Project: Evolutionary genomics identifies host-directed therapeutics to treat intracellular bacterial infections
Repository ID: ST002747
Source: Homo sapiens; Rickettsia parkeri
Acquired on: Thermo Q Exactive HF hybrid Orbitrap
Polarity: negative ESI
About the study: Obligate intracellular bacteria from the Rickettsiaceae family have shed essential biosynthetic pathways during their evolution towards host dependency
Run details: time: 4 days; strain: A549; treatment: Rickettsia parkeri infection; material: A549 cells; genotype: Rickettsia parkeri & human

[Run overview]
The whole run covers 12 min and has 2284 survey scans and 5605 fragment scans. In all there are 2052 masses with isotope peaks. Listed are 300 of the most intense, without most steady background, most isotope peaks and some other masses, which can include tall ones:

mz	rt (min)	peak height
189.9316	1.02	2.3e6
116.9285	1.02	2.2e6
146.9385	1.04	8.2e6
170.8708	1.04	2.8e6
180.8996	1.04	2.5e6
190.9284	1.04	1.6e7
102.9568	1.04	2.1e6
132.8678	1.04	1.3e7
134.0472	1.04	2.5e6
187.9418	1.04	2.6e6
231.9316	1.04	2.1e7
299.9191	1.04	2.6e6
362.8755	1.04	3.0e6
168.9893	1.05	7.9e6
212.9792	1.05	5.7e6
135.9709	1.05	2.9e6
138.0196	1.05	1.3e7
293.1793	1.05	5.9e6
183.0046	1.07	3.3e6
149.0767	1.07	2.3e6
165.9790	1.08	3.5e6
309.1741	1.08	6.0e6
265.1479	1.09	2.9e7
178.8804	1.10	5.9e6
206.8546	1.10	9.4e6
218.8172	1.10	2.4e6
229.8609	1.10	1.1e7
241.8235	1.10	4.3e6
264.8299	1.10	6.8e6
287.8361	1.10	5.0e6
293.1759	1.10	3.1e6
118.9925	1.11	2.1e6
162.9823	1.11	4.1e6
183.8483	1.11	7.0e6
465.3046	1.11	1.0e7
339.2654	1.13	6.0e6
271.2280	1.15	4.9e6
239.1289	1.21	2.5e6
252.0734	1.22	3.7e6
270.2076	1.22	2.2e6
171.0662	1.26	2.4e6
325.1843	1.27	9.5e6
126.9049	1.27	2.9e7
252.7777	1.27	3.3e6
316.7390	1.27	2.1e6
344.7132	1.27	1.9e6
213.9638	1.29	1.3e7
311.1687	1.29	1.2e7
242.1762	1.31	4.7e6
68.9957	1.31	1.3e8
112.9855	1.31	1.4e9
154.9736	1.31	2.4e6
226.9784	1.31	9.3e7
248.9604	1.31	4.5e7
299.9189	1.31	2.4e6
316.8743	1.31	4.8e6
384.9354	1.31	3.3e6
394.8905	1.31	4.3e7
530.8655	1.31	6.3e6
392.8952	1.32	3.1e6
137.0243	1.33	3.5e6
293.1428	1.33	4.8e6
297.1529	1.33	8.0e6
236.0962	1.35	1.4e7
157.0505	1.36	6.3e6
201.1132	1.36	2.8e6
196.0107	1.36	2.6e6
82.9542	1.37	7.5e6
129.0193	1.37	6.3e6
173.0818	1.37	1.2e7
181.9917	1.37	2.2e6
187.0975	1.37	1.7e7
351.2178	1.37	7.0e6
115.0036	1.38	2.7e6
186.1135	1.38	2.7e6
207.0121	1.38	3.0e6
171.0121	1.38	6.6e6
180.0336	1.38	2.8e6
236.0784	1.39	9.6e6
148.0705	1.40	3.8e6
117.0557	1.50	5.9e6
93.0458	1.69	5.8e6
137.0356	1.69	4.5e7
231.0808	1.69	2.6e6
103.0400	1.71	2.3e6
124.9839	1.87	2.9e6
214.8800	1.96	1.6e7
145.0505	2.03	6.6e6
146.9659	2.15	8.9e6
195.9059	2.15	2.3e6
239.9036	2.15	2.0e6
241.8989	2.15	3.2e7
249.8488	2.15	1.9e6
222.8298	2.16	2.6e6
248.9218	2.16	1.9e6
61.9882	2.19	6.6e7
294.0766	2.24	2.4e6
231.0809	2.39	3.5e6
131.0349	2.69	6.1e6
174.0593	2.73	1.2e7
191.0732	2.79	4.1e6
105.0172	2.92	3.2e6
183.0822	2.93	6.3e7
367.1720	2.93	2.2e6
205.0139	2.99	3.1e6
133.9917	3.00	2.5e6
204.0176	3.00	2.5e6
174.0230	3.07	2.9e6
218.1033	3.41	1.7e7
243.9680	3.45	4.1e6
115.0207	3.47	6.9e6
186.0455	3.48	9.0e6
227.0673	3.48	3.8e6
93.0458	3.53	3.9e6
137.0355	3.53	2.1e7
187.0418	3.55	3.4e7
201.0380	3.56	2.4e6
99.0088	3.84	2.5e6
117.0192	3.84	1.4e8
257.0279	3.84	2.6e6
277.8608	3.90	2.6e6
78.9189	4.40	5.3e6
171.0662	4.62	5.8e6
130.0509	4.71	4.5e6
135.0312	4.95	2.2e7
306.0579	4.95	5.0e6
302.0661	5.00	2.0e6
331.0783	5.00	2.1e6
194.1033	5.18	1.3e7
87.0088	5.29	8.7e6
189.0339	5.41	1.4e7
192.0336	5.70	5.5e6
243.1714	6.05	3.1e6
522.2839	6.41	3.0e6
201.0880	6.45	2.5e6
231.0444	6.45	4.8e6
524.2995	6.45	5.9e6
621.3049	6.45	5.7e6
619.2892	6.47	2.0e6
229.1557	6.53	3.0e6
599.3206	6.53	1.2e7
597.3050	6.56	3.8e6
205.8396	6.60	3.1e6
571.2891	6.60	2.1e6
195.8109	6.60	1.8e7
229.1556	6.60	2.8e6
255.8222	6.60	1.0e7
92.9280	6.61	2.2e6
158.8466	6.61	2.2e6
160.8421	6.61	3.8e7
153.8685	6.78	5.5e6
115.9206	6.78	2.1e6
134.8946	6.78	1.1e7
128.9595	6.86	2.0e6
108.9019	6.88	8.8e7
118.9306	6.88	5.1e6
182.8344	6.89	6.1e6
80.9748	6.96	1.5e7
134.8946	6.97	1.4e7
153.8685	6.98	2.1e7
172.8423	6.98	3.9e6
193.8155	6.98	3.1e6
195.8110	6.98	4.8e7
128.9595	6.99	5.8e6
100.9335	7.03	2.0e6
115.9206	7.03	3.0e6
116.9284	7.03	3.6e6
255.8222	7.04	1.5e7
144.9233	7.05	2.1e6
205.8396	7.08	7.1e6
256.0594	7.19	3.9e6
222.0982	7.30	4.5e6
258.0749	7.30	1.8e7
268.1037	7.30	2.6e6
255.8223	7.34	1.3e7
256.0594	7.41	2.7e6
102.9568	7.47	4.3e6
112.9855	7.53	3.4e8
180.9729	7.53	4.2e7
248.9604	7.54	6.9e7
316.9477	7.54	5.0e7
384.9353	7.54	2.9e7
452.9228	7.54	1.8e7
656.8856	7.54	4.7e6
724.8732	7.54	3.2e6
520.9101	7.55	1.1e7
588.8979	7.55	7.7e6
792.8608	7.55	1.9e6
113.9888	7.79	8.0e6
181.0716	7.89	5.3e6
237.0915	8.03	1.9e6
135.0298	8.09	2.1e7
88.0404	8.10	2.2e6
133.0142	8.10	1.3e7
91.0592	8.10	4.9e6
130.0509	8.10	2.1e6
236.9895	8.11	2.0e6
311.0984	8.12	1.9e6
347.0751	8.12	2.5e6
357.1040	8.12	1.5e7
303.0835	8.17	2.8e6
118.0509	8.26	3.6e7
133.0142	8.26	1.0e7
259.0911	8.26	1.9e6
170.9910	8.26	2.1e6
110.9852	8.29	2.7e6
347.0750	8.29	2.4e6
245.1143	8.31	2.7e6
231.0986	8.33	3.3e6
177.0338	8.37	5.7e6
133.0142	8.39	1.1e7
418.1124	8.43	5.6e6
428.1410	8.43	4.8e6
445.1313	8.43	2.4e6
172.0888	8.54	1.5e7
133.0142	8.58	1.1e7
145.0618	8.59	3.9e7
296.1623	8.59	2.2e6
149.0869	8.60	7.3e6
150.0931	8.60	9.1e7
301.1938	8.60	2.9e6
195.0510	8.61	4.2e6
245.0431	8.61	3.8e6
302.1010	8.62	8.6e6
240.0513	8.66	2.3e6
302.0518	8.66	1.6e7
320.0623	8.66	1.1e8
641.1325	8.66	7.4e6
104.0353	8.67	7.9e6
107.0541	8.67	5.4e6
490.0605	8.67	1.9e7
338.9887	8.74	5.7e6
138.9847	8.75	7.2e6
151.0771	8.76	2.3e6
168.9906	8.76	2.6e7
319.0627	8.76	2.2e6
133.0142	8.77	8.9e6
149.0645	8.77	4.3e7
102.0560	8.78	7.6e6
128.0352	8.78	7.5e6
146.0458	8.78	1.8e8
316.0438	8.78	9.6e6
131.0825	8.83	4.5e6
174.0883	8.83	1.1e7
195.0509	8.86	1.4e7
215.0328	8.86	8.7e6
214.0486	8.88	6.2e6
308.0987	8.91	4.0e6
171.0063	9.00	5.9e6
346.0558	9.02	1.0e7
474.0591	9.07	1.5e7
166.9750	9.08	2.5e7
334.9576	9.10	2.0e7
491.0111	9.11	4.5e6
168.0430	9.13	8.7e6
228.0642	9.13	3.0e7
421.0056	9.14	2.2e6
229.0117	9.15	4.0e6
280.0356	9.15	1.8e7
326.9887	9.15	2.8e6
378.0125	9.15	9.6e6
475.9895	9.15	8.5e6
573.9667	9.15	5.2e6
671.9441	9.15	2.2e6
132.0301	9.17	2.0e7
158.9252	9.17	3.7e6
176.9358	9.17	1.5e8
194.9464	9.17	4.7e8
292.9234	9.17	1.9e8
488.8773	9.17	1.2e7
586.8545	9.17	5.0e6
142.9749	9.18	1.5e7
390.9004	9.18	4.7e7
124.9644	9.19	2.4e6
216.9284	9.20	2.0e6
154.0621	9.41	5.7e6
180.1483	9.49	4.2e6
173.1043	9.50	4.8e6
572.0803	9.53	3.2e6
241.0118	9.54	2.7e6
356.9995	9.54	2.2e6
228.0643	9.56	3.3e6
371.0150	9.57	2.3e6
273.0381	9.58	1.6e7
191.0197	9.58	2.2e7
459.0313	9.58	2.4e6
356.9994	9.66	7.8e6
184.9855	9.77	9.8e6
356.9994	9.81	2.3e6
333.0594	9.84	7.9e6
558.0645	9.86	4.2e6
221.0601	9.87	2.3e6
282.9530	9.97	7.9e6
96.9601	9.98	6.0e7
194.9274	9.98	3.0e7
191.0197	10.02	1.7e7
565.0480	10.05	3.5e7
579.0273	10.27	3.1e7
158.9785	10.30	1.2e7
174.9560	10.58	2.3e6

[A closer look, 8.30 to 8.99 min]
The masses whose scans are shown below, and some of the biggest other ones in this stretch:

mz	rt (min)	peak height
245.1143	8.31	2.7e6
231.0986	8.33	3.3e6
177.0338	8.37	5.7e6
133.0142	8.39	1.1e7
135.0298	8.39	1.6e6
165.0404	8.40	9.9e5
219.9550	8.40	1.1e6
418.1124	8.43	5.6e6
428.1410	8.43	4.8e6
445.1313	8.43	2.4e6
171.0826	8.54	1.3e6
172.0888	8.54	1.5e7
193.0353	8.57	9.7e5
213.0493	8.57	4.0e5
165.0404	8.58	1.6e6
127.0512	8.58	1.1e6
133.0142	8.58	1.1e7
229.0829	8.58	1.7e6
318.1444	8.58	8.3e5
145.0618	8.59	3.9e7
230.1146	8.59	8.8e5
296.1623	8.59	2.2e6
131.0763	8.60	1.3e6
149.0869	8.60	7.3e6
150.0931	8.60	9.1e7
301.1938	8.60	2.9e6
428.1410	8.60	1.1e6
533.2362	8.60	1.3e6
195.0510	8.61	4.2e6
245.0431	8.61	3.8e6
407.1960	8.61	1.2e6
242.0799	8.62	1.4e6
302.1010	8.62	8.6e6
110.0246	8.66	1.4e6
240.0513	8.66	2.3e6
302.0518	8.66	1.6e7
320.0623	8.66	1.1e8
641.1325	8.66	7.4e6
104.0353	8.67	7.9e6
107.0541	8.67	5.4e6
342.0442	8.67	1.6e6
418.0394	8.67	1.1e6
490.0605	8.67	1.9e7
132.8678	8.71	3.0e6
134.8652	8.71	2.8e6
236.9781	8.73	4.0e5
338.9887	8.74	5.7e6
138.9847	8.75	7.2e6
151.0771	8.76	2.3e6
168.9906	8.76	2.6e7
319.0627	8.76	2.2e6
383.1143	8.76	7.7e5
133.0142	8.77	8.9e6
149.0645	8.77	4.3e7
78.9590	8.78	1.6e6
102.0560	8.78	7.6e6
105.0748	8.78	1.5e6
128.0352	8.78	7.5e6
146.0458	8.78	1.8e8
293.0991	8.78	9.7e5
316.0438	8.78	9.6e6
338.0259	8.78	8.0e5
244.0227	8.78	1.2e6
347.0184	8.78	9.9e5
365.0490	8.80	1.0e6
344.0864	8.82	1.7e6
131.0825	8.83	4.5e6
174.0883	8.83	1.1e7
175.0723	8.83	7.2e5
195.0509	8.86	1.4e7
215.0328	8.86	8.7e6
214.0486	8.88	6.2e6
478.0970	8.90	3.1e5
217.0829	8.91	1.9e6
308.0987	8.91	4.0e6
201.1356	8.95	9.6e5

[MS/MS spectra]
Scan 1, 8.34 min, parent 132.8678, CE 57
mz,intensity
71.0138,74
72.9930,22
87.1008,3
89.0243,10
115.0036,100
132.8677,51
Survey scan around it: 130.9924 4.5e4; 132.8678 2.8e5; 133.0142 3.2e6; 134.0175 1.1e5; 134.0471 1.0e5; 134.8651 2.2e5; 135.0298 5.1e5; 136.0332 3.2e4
No confident formula. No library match. The spectrum may be mixed.

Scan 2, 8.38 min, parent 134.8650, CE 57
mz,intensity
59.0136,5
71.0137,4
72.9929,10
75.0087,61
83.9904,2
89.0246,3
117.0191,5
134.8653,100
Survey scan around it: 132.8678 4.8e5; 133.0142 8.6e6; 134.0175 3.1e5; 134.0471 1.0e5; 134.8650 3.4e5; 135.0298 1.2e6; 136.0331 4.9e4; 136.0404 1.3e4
No confident formula. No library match. The spectrum may be mixed.

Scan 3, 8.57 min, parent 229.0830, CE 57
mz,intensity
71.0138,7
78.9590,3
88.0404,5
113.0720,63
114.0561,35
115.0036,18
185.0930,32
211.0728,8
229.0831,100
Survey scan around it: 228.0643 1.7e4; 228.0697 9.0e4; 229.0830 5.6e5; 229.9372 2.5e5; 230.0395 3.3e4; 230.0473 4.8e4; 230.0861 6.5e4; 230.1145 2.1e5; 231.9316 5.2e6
Composition C9H13N2O5-; not identified further. Confidence 1.00.
Annotated peaks: m/z 71.0138 C3H3O2- | m/z 88.0404 C3H6NO2- | m/z 113.0720 C5H9N2O- | m/z 114.0561 C5H8NO2- | m/z 115.0036 C4H3O4- | m/z 185.0930 C8H13N2O3- | m/z 211.0728 C9H11N2O4- | m/z 229.0831 precursor

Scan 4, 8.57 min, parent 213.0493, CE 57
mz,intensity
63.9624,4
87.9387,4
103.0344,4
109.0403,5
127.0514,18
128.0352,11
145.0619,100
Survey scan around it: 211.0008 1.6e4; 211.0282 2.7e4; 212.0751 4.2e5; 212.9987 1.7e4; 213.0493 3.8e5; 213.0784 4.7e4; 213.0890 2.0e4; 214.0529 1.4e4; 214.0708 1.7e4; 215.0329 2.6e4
Tentatively Glutamine, NC(=O)CCC(N)C(=O)O or a related isomer (C5H10N2O3, [M-H+HCOONa]-). Another ion of the same compound would help confirm this. Confidence 0.52.
Annotated peaks: m/z 109.0403 C5H5N2O- | m/z 127.0514 C5H7N2O2- | m/z 128.0352 C5H6NO3- | m/z 145.0619 C5H9N2O3-

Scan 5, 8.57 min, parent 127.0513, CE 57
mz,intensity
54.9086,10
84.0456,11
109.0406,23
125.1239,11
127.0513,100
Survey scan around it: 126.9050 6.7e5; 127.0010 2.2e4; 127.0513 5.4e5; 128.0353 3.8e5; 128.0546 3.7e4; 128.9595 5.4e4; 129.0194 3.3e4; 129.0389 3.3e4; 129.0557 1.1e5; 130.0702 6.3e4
Ion C5H7N2O2-, likely [M-H]- of C5H8N2O2; structure open. Confidence 0.90. The spectrum may be mixed.
Annotated peaks: m/z 84.0456 C4H6NO- | m/z 109.0406 C5H5N2O- | m/z 127.0513 precursor
Candidates for C5H8N2O2 [M-H]-, with the chance of each: Pyroglutamic acid amide, NC(=O)C1CCC(=O)N1: 0.07 | 2-methylbut-2-enediamide, CC(=CC(N)=O)C(N)=O: 0.05 | something else: 0.88

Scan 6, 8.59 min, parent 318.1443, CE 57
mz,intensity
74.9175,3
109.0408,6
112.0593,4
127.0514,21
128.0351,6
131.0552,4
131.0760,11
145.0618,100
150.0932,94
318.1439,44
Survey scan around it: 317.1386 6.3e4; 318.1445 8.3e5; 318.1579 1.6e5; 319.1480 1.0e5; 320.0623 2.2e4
No confident formula. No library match.

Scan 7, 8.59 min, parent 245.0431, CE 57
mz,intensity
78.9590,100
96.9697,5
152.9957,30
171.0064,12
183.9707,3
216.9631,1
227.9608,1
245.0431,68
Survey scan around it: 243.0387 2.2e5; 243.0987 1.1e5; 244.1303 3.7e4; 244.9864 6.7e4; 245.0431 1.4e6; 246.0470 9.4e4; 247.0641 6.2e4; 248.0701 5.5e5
Composition C6H14O8P-; not identified further. Confidence 1.00.
Annotated peaks: m/z 78.9590 O3P- | m/z 96.9697 H2O4P- | m/z 152.9957 C3H6O5P- | m/z 171.0064 C3H8O6P- | m/z 245.0431 precursor

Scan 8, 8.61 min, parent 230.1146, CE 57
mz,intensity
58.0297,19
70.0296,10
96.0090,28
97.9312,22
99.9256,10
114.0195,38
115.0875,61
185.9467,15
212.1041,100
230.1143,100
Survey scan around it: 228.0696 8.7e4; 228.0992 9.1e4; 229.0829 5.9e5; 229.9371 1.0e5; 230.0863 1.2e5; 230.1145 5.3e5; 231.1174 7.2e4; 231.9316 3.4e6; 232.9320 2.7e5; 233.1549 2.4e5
Composition C9H16N3O4-; not identified further. Confidence 1.00.
Annotated peaks: m/z 58.0297 C2H4NO- | m/z 70.0296 C3H4NO- | m/z 96.0090 C4H2NO2- | m/z 114.0195 C4H4NO3- | m/z 115.0875 C5H11N2O- | m/z 212.1041 C9H14N3O3- | m/z 230.1143 precursor

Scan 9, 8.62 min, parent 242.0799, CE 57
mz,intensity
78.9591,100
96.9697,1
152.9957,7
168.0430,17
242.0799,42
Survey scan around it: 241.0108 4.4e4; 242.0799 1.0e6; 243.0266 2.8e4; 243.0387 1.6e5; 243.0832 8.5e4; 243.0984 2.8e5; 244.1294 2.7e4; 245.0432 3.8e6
Composition C7H17NO6P-; not identified further. Confidence 1.00.
Annotated peaks: m/z 78.9591 O3P- | m/z 152.9957 C3H6O5P- | m/z 168.0430 C4H11NO4P- | m/z 242.0799 precursor

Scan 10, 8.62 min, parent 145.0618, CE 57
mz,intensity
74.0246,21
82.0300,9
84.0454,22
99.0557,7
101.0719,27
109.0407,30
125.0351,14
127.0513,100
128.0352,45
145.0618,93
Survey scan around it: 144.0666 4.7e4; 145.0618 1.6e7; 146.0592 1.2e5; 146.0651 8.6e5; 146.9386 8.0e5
Comes out with scan 4, and the two masses fit one molecule, C5H10N2O3, as [M-H+HCOONa]- there and [M-H]- here. Glutamine, C5H10N2O3, [M-H]-, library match (level 2). SMILES N=C(O)CCC(N)C(=O)O Alternative with the same formula: Ala-gly (CC(N)C(=O)NCC(=O)O).
Annotated peaks: m/z 74.0246 C2H4NO2- | m/z 82.0300 C4H4NO- | m/z 84.0454 C4H6NO- | m/z 99.0557 C4H7N2O- | m/z 101.0719 C4H9N2O- | m/z 109.0407 C5H5N2O- | m/z 127.0513 C5H7N2O2- | m/z 128.0352 C5H6NO3- | m/z 145.0618 precursor

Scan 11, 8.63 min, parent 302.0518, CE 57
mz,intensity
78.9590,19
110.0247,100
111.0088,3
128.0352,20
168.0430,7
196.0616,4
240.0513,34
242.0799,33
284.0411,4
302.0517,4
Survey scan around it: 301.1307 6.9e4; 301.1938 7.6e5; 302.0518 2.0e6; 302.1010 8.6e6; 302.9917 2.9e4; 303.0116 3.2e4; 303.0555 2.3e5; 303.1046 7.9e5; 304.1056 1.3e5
Ion C11H12NO9-, likely [M-H]- of C11H13NO9; structure open. Confidence 0.95.
Annotated peaks: m/z 110.0247 C5H4NO2- | m/z 128.0352 C5H6NO3- | m/z 240.0513 C10H10NO6- | m/z 284.0411 C11H10NO8- | m/z 302.0517 precursor
Candidates for C11H13NO9 [M-H]-, with the chance of each: O=C(O)CCC(C(=O)O)N1C(=O)CC(O)(CC(=O)O)C1=O: 0.12 | O=C(O)C=C(CC(=O)NC(CCC(=O)O)C(=O)O)C(=O)O (in silico): 0.11 | something else: 0.77

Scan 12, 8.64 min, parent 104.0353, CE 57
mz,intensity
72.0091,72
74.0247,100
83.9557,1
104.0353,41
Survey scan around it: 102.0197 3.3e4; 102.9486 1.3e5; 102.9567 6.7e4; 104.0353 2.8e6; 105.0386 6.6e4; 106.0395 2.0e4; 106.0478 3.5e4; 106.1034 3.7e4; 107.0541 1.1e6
Ion C3H6NO3-, likely [M-H]- of C3H7NO3; structure open. Confidence 0.96.
Annotated peaks: m/z 72.0091 C2H2NO2- | m/z 74.0247 C2H4NO2- | m/z 104.0353 precursor
Candidates for C3H7NO3 [M-H]-, with the chance of each: SERINE, NC(CO)C(=O)O: 0.44 | 2,3-dihydroxypropanamide, NC(=O)C(O)CO: 0.12 | something else: 0.44

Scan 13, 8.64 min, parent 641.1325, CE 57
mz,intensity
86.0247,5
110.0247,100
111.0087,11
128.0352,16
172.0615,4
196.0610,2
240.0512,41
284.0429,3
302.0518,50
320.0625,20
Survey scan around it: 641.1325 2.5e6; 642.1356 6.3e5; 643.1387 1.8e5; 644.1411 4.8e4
Ion C22H29N2O20-, likely [2M-H]- of C11H15NO10; structure open. Another ion of the same compound would help confirm this. Confidence 0.93.
Annotated peaks: m/z 86.0247 C3H4NO2- | m/z 110.0247 C5H4NO2- | m/z 111.0087 C5H3O3- | m/z 128.0352 C5H6NO3- | m/z 240.0512 C10H10NO6- | m/z 302.0518 C11H12NO9- | m/z 320.0625 C11H14NO10-

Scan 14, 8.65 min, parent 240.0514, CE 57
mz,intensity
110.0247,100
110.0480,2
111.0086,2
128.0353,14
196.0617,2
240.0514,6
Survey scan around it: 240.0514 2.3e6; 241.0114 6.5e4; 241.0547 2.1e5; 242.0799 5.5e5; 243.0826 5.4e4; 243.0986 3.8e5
Appears at about the same time as scan 13, which has this ion among its fragments, so it may be a piece broken off in the ion source. From this scan alone: Level 4: C10H10NO6-.
Annotated peaks: m/z 110.0247 C5H4NO2- | m/z 128.0353 C5H6NO3- | m/z 240.0514 precursor

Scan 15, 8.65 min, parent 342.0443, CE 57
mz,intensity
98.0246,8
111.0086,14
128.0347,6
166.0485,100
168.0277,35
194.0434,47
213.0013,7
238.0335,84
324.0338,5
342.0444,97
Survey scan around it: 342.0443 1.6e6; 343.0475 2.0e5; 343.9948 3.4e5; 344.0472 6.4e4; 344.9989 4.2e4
Ion C11H13NNaO10-, likely [M+Na-2H]- of C11H15NO10; structure open. Another ion of the same compound would help confirm this. Confidence 0.93.
Annotated peaks: m/z 98.0246 C4H4NO2- | m/z 111.0086 C5H3O3- | m/z 128.0347 C5H6NO3- | m/z 166.0485 C6H9NNaO3- | m/z 168.0277 C5H7NNaO4- | m/z 194.0434 C7H9NNaO4- | m/z 213.0013 C6H6NaO7- | m/z 238.0335 C8H9NNaO6- | m/z 324.0338 C11H11NNaO9- | m/z 342.0444 precursor

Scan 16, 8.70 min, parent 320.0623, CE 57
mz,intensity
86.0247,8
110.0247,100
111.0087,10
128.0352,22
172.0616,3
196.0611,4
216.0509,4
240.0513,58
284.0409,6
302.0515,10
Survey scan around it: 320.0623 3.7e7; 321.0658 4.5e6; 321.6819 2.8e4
Appears at about the same time as scan 13, and the two masses fit one molecule, C11H15NO10, as [2M-H]- there and [M-H]- here. That would make the ion C11H14NO10-.
Annotated peaks: m/z 86.0247 C3H4NO2- | m/z 110.0247 C5H4NO2- | m/z 111.0087 C5H3O3- | m/z 128.0352 C5H6NO3- | m/z 216.0509 C8H10NO6- | m/z 240.0513 C10H10NO6- | m/z 284.0409 C11H10NO8- | m/z 302.0515 C11H12NO9-

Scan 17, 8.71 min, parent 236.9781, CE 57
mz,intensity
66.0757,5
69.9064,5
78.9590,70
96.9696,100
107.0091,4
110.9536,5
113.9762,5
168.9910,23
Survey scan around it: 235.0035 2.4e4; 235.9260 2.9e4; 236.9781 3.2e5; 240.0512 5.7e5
Composition C4H7NaO8P-; not identified further. Another ion of the same compound would help confirm this. Confidence 0.98.
Annotated peaks: m/z 78.9590 O3P- | m/z 96.9696 H2O4P- | m/z 168.9910 C3H6O6P-

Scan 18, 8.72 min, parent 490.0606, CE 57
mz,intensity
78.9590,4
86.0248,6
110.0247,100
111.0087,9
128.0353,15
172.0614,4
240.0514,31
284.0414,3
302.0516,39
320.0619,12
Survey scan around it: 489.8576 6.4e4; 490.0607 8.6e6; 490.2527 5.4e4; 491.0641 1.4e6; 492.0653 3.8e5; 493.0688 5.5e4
Formula C14H22NO16P ([M-H]-), rings plus double bonds: 5. No structure assigned.
Annotated peaks: m/z 86.0248 C3H4NO2- | m/z 110.0247 C5H4NO2- | m/z 111.0087 C5H3O3- | m/z 128.0353 C5H6NO3- | m/z 172.0614 C7H10NO4- | m/z 240.0514 C10H10NO6- | m/z 302.0516 C11H12NO9- | m/z 320.0619 C11H14NO10-

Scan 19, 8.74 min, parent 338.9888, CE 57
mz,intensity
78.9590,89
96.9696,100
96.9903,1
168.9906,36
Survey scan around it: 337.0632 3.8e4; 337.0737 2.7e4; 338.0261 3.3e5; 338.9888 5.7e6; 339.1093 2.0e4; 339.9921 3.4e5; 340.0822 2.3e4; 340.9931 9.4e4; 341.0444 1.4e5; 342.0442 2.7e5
Composition C6H13O12P2-; not identified further. Confidence 1.00.
Annotated peaks: m/z 78.9590 O3P- | m/z 96.9696 H2O4P- | m/z 168.9906 C3H6O6P-

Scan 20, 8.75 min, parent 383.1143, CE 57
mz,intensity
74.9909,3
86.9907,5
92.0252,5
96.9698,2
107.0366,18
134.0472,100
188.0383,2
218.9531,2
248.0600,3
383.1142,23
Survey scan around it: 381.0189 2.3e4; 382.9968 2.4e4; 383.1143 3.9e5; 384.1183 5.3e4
Neutral formula C14H20N6O5S ([M-H]-); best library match S-adenosylhomocysteine, SMILES Nc1ncnc2c1ncn2C1OC(CSCCC(N)C(=O)O)C(O)C1O.
Annotated peaks: m/z 74.9909 C2H3OS- | m/z 86.9907 C3H3OS- | m/z 92.0252 C4H2N3- | m/z 107.0366 C4H3N4- | m/z 134.0472 C5H4N5- deprotonated adenine | m/z 383.1142 precursor

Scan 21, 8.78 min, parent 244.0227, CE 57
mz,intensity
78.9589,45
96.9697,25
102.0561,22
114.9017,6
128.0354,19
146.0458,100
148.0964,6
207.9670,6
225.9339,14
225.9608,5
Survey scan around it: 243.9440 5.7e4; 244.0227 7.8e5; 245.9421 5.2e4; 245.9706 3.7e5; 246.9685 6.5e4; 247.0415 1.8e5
Best ion formula, uncertain: C5H11NO8P-. Confidence 0.72. Likely class: Carboxylic acids and derivatives.
Annotated peaks: m/z 78.9589 O3P- | m/z 96.9697 H2O4P- | m/z 102.0561 C4H8NO2- | m/z 128.0354 C5H6NO3- | m/z 146.0458 C5H8NO4-

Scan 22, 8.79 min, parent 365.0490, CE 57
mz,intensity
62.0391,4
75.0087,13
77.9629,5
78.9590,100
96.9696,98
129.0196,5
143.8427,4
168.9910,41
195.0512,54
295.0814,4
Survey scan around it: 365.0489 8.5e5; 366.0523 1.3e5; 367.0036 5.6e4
Composition C9H18O13P-; not identified further. Confidence 0.99. Likely class: Organooxygen compounds.
Annotated peaks: m/z 75.0087 C2H3O3- | m/z 78.9590 O3P- | m/z 96.9696 H2O4P- | m/z 129.0196 C5H5O4- | m/z 168.9910 C3H6O6P- | m/z 195.0512 C6H11O7-

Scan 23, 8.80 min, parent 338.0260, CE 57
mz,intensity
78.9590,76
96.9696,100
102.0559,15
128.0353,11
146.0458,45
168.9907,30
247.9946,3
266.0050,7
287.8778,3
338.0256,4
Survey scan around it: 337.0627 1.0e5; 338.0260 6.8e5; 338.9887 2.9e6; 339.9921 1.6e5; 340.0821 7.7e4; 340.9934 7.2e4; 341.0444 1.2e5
Ion C8H14NNaO10P-, likely [M+Na-2H]- of C8H16NO10P; structure open. Another ion of the same compound would help confirm this. Confidence 0.92.
Annotated peaks: m/z 78.9590 O3P- | m/z 96.9696 H2O4P- | m/z 102.0559 C4H8NO2- | m/z 128.0353 C5H6NO3- | m/z 146.0458 C5H8NO4- | m/z 266.0050 C5H10NNaO8P- | m/z 338.0256 precursor

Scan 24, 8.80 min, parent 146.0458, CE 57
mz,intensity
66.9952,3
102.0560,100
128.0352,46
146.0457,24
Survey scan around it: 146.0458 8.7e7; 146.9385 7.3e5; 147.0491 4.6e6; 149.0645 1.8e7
Ion C5H8NO4-, likely [M-H]- of C5H9NO4; structure open. Confidence 0.97.
Annotated peaks: m/z 102.0560 C4H8NO2- | m/z 128.0352 C5H6NO3- | m/z 146.0457 precursor
Candidates for C5H9NO4 [M-H]-, with the chance of each: glutamic acid, NC(CCC(=O)O)C(=O)O: 0.44 | threo-beta-Methylaspartic acid, CC(C(=O)O)C(N)C(=O)O: 0.10 | 3-Aminopentanedioic acid, NC(CC(=O)O)CC(=O)O: 0.08 | N-methyl-d-aspartic acid, CNC(CC(=O)O)C(=O)O: 0.05 | something else: 0.33

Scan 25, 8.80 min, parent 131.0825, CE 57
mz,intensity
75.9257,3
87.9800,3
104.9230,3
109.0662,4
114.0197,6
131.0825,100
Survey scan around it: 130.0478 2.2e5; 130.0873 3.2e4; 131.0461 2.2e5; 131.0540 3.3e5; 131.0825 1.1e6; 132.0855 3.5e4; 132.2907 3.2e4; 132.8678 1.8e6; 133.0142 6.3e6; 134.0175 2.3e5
Best ion formula, uncertain: C5H11N2O2-.

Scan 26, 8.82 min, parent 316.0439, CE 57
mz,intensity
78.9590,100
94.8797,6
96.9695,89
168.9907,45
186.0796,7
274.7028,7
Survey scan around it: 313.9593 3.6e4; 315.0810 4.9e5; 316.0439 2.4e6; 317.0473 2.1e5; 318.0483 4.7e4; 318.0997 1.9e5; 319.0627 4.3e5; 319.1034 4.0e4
Comes out with scan 23, and together they fit one molecule, C8H16NO10P, as [M+Na-2H]- there and [M-H]- here. So this ion is probably C8H15NO10P-.
Annotated peaks: m/z 78.9590 O3P- | m/z 96.9695 H2O4P- | m/z 168.9907 C3H6O6P-

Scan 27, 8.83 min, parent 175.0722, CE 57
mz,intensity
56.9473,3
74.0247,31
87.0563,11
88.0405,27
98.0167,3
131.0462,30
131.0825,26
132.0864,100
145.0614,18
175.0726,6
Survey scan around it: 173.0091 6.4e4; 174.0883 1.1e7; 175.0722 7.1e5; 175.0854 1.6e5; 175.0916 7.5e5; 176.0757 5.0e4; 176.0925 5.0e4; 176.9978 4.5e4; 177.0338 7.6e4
Ion C6H11N2O4-, likely [M-H]- of C6H12N2O4; structure open. Confidence 0.99. The spectrum may be mixed.
Annotated peaks: m/z 74.0247 C2H4NO2- | m/z 87.0563 C3H7N2O- | m/z 88.0405 C3H6NO2- | m/z 131.0462 C4H7N2O3- | m/z 131.0825 C5H11N2O2- | m/z 145.0614 C5H9N2O3- | m/z 175.0726 precursor

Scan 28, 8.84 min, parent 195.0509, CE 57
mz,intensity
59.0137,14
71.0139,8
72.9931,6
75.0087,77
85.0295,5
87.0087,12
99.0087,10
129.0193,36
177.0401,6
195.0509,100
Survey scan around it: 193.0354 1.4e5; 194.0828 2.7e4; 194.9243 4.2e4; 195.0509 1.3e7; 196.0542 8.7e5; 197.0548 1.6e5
[M-H]- of C6H12O7. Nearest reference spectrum Gluconic acid, C(=O)(O)C(O)C(O)C(O)C(O)CO; the fit is partial, so an isomer is as likely.
Annotated peaks: m/z 59.0137 C2H3O2- | m/z 71.0139 C3H3O2- | m/z 72.9931 C2HO3- | m/z 75.0087 C2H3O3- | m/z 85.0295 C4H5O2- | m/z 87.0087 C3H3O3- | m/z 99.0087 C4H3O3- | m/z 129.0193 C5H5O4- | m/z 177.0401 C6H9O6- | m/z 195.0509 precursor

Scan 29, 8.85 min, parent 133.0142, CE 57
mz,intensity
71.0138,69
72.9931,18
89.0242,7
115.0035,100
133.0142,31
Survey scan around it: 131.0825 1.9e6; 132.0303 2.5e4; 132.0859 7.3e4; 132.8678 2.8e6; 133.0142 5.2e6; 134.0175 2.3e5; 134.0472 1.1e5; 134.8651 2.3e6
Composition C4H5O5-; not identified further. Confidence 1.00.
Annotated peaks: m/z 71.0138 C3H3O2- | m/z 72.9931 C2HO3- | m/z 89.0242 C3H5O3- | m/z 115.0035 C4H3O4- | m/z 133.0142 precursor

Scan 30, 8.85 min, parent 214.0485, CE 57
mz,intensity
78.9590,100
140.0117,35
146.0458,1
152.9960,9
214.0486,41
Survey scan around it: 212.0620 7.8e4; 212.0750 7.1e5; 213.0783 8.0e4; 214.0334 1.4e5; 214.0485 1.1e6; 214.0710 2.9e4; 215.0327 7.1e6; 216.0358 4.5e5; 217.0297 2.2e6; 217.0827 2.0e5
Composition C5H13NO6P-; not identified further. Confidence 1.00.
Annotated peaks: m/z 78.9590 O3P- | m/z 140.0117 C2H7NO4P- | m/z 152.9960 C3H6O5P- | m/z 214.0486 precursor

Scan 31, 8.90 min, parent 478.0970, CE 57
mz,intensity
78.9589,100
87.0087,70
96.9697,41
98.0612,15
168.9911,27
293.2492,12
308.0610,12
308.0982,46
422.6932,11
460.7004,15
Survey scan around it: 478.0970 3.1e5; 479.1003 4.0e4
C14H25NO15P- fits the precursor's mass; [M-H]- of C14H26NO15P. Structure not assigned.
Annotated peaks: m/z 78.9589 O3P- | m/z 87.0087 C3H3O3- | m/z 96.9697 H2O4P- | m/z 98.0612 C5H8NO- | m/z 168.9911 C3H6O6P- | m/z 308.0982 C11H18NO9-

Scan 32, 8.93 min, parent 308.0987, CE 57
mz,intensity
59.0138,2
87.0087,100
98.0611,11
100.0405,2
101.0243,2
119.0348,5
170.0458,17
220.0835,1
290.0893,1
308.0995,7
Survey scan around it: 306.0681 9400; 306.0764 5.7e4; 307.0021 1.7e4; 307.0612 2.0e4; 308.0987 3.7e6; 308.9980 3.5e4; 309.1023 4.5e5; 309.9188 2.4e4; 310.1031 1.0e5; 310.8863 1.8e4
Neutral formula C11H19NO9 ([M-H]-); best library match N-acetylneuraminate, SMILES CC(=O)NC1C(O)CC(O)(C(=O)O)OC1C(O)C(O)CO. Could also be Aceneuramic acid (CC(=O)NC(C(O)CC(=O)C(=O)O)C(O)C(O)C(O)CO).
Annotated peaks: m/z 59.0138 C2H3O2- | m/z 87.0087 C3H3O3- | m/z 98.0611 C5H8NO- | m/z 100.0405 C4H6NO2- | m/z 101.0243 C4H5O3- | m/z 119.0348 C4H7O4- | m/z 170.0458 C7H8NO4- | m/z 308.0995 precursor

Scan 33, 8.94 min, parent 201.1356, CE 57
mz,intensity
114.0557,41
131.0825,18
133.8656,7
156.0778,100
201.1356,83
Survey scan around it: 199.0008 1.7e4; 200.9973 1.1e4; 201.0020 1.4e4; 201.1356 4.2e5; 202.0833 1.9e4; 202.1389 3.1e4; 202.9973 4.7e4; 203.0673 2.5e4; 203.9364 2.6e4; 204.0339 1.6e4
Ion C8H17N4O2-, likely [M-H]- of C8H18N4O2; structure open. Confidence 1.00.
Annotated peaks: m/z 114.0557 C5H8NO2- | m/z 131.0825 C5H11N2O2- | m/z 156.0778 C6H10N3O2- | m/z 201.1356 precursor
Candidates for C8H18N4O2 [M-H]-, with the chance of each: N,N-dimethylarginine, [H]N=C(NCCCC(N)C(=O)O)N(C)C: 0.14 | something else: 0.86

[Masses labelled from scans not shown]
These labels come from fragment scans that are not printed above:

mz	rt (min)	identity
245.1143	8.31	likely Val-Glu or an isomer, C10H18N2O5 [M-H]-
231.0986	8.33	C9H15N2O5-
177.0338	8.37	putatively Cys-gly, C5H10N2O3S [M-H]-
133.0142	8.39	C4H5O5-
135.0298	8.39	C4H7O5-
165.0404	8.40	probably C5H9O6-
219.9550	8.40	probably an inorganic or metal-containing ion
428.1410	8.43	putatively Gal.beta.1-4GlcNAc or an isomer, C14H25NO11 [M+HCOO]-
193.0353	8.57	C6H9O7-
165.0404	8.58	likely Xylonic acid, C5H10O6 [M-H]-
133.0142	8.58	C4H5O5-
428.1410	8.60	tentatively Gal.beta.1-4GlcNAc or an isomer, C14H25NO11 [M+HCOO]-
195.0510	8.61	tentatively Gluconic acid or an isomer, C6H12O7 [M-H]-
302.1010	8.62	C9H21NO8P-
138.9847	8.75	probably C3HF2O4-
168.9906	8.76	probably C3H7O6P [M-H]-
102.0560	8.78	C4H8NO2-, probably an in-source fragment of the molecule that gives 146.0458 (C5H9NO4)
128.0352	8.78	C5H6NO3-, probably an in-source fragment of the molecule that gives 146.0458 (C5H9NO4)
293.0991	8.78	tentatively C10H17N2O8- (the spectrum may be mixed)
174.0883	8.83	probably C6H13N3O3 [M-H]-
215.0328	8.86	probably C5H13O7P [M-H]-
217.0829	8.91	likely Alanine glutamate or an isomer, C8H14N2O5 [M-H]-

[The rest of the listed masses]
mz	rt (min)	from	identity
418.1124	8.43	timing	probably [M+Cl]- of the molecule that gives 428.1410 (putatively Gal.beta.1-4GlcNAc or an isomer)
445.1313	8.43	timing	probably [M+NO3]- of the molecule that gives 428.1410 (putatively Gal.beta.1-4GlcNAc or an isomer)
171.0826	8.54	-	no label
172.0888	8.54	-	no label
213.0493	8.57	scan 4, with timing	probably [M-H+HCOONa]- of the molecule that gives 145.0618 (putatively Glutamine or an isomer)
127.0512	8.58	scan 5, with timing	probably [M-H-H2O]- of the molecule that gives 145.0618 (putatively Glutamine or an isomer)
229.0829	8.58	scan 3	C9H13N2O5-
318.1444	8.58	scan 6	no label
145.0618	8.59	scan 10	putatively Glutamine or an isomer, C5H10N2O3 [M-H]-
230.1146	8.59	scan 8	C9H16N3O4-
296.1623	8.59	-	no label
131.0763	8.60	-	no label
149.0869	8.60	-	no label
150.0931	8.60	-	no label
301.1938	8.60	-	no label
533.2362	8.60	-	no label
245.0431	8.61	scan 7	C6H14O8P-
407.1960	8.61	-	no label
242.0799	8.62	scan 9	C7H17NO6P-
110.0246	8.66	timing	probably an in-source fragment of the molecule that gives 641.1325 (C11H15NO10)
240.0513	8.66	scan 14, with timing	C10H10NO6-, probably an in-source fragment of the molecule that gives 641.1325 (C11H15NO10)
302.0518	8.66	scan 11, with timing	probably [M-H-H2O]- of the molecule that gives 641.1325 (C11H15NO10)
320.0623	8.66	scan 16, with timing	probably [M-H]- of the molecule that gives 342.0442 (C11H15NO10)
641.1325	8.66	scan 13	probably C11H15NO10 [2M-H]-
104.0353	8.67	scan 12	probably C3H7NO3 [M-H]-
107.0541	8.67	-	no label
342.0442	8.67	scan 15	probably C11H15NO10 [M+Na-2H]-
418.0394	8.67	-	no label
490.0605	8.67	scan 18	probably C14H22NO16P [M-H]-
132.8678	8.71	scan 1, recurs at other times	no label (perhaps background, or a peak's tail)
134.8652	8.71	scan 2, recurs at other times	no label (perhaps background, or a peak's tail)
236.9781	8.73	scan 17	probably C4H7NaO8P-
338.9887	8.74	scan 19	C6H13O12P2-
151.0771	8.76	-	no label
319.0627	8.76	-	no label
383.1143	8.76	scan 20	putatively S-adenosylhomocysteine, C14H20N6O5S [M-H]-
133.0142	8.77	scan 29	C4H5O5-
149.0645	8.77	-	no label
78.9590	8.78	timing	probably an in-source fragment of the molecule that gives 338.0259 (C8H16NO10P)
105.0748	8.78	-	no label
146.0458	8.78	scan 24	probably C5H9NO4 [M-H]-
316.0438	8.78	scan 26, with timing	probably [M-H]- of the molecule that gives 338.0259 (C8H16NO10P)
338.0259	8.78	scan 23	probably C8H16NO10P [M+Na-2H]-
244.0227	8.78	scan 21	tentatively C5H11NO8P-
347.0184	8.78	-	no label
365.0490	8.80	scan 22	C9H18O13P-
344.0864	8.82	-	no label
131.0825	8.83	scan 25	tentatively C5H11N2O2-
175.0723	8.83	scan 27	probably C6H12N2O4 [M-H]- (the spectrum may be mixed)
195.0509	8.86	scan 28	tentatively Gluconic acid or an isomer, C6H12O7 [M-H]-
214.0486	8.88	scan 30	C5H13NO6P-
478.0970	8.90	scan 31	probably C14H26NO15P [M-H]-
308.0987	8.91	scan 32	putatively N-acetylneuraminate or an isomer, C11H19NO9 [M-H]-
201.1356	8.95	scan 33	probably C8H18N4O2 [M-H]-

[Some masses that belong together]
- At 8.43 min, 3 masses probably come from one molecule, putatively Gal.beta.1-4GlcNAc or an isomer (C14H25NO11): 428.1410 [M+HCOO]-, 418.1124 [M+Cl]- and 445.1313 [M+NO3]-.
- At 8.59 min, 3 masses probably come from one molecule, putatively Glutamine or an isomer (C5H10N2O3): 145.0618 [M-H]-, 213.0493 [M-H+HCOONa]- and 127.0512 [M-H-H2O]-.
- At 8.66 min, 4 masses probably come from one molecule, C11H15NO10: 641.1325 [2M-H]-, 302.0518 [M-H-H2O]-, 110.0246 fragment and 240.0513 fragment.
- At 8.67 min, 2 masses probably come from one molecule, C11H15NO10: 342.0442 [M+Na-2H]- and 320.0623 [M-H]-.
- At 8.78 min, 3 masses probably come from one molecule, C5H9NO4: 146.0458 [M-H]-, 102.0560 fragment and 128.0352 fragment.
- At 8.78 min, 3 masses probably come from one molecule, C8H16NO10P: 338.0259 [M+Na-2H]-, 316.0438 [M-H]- and 78.9590 fragment.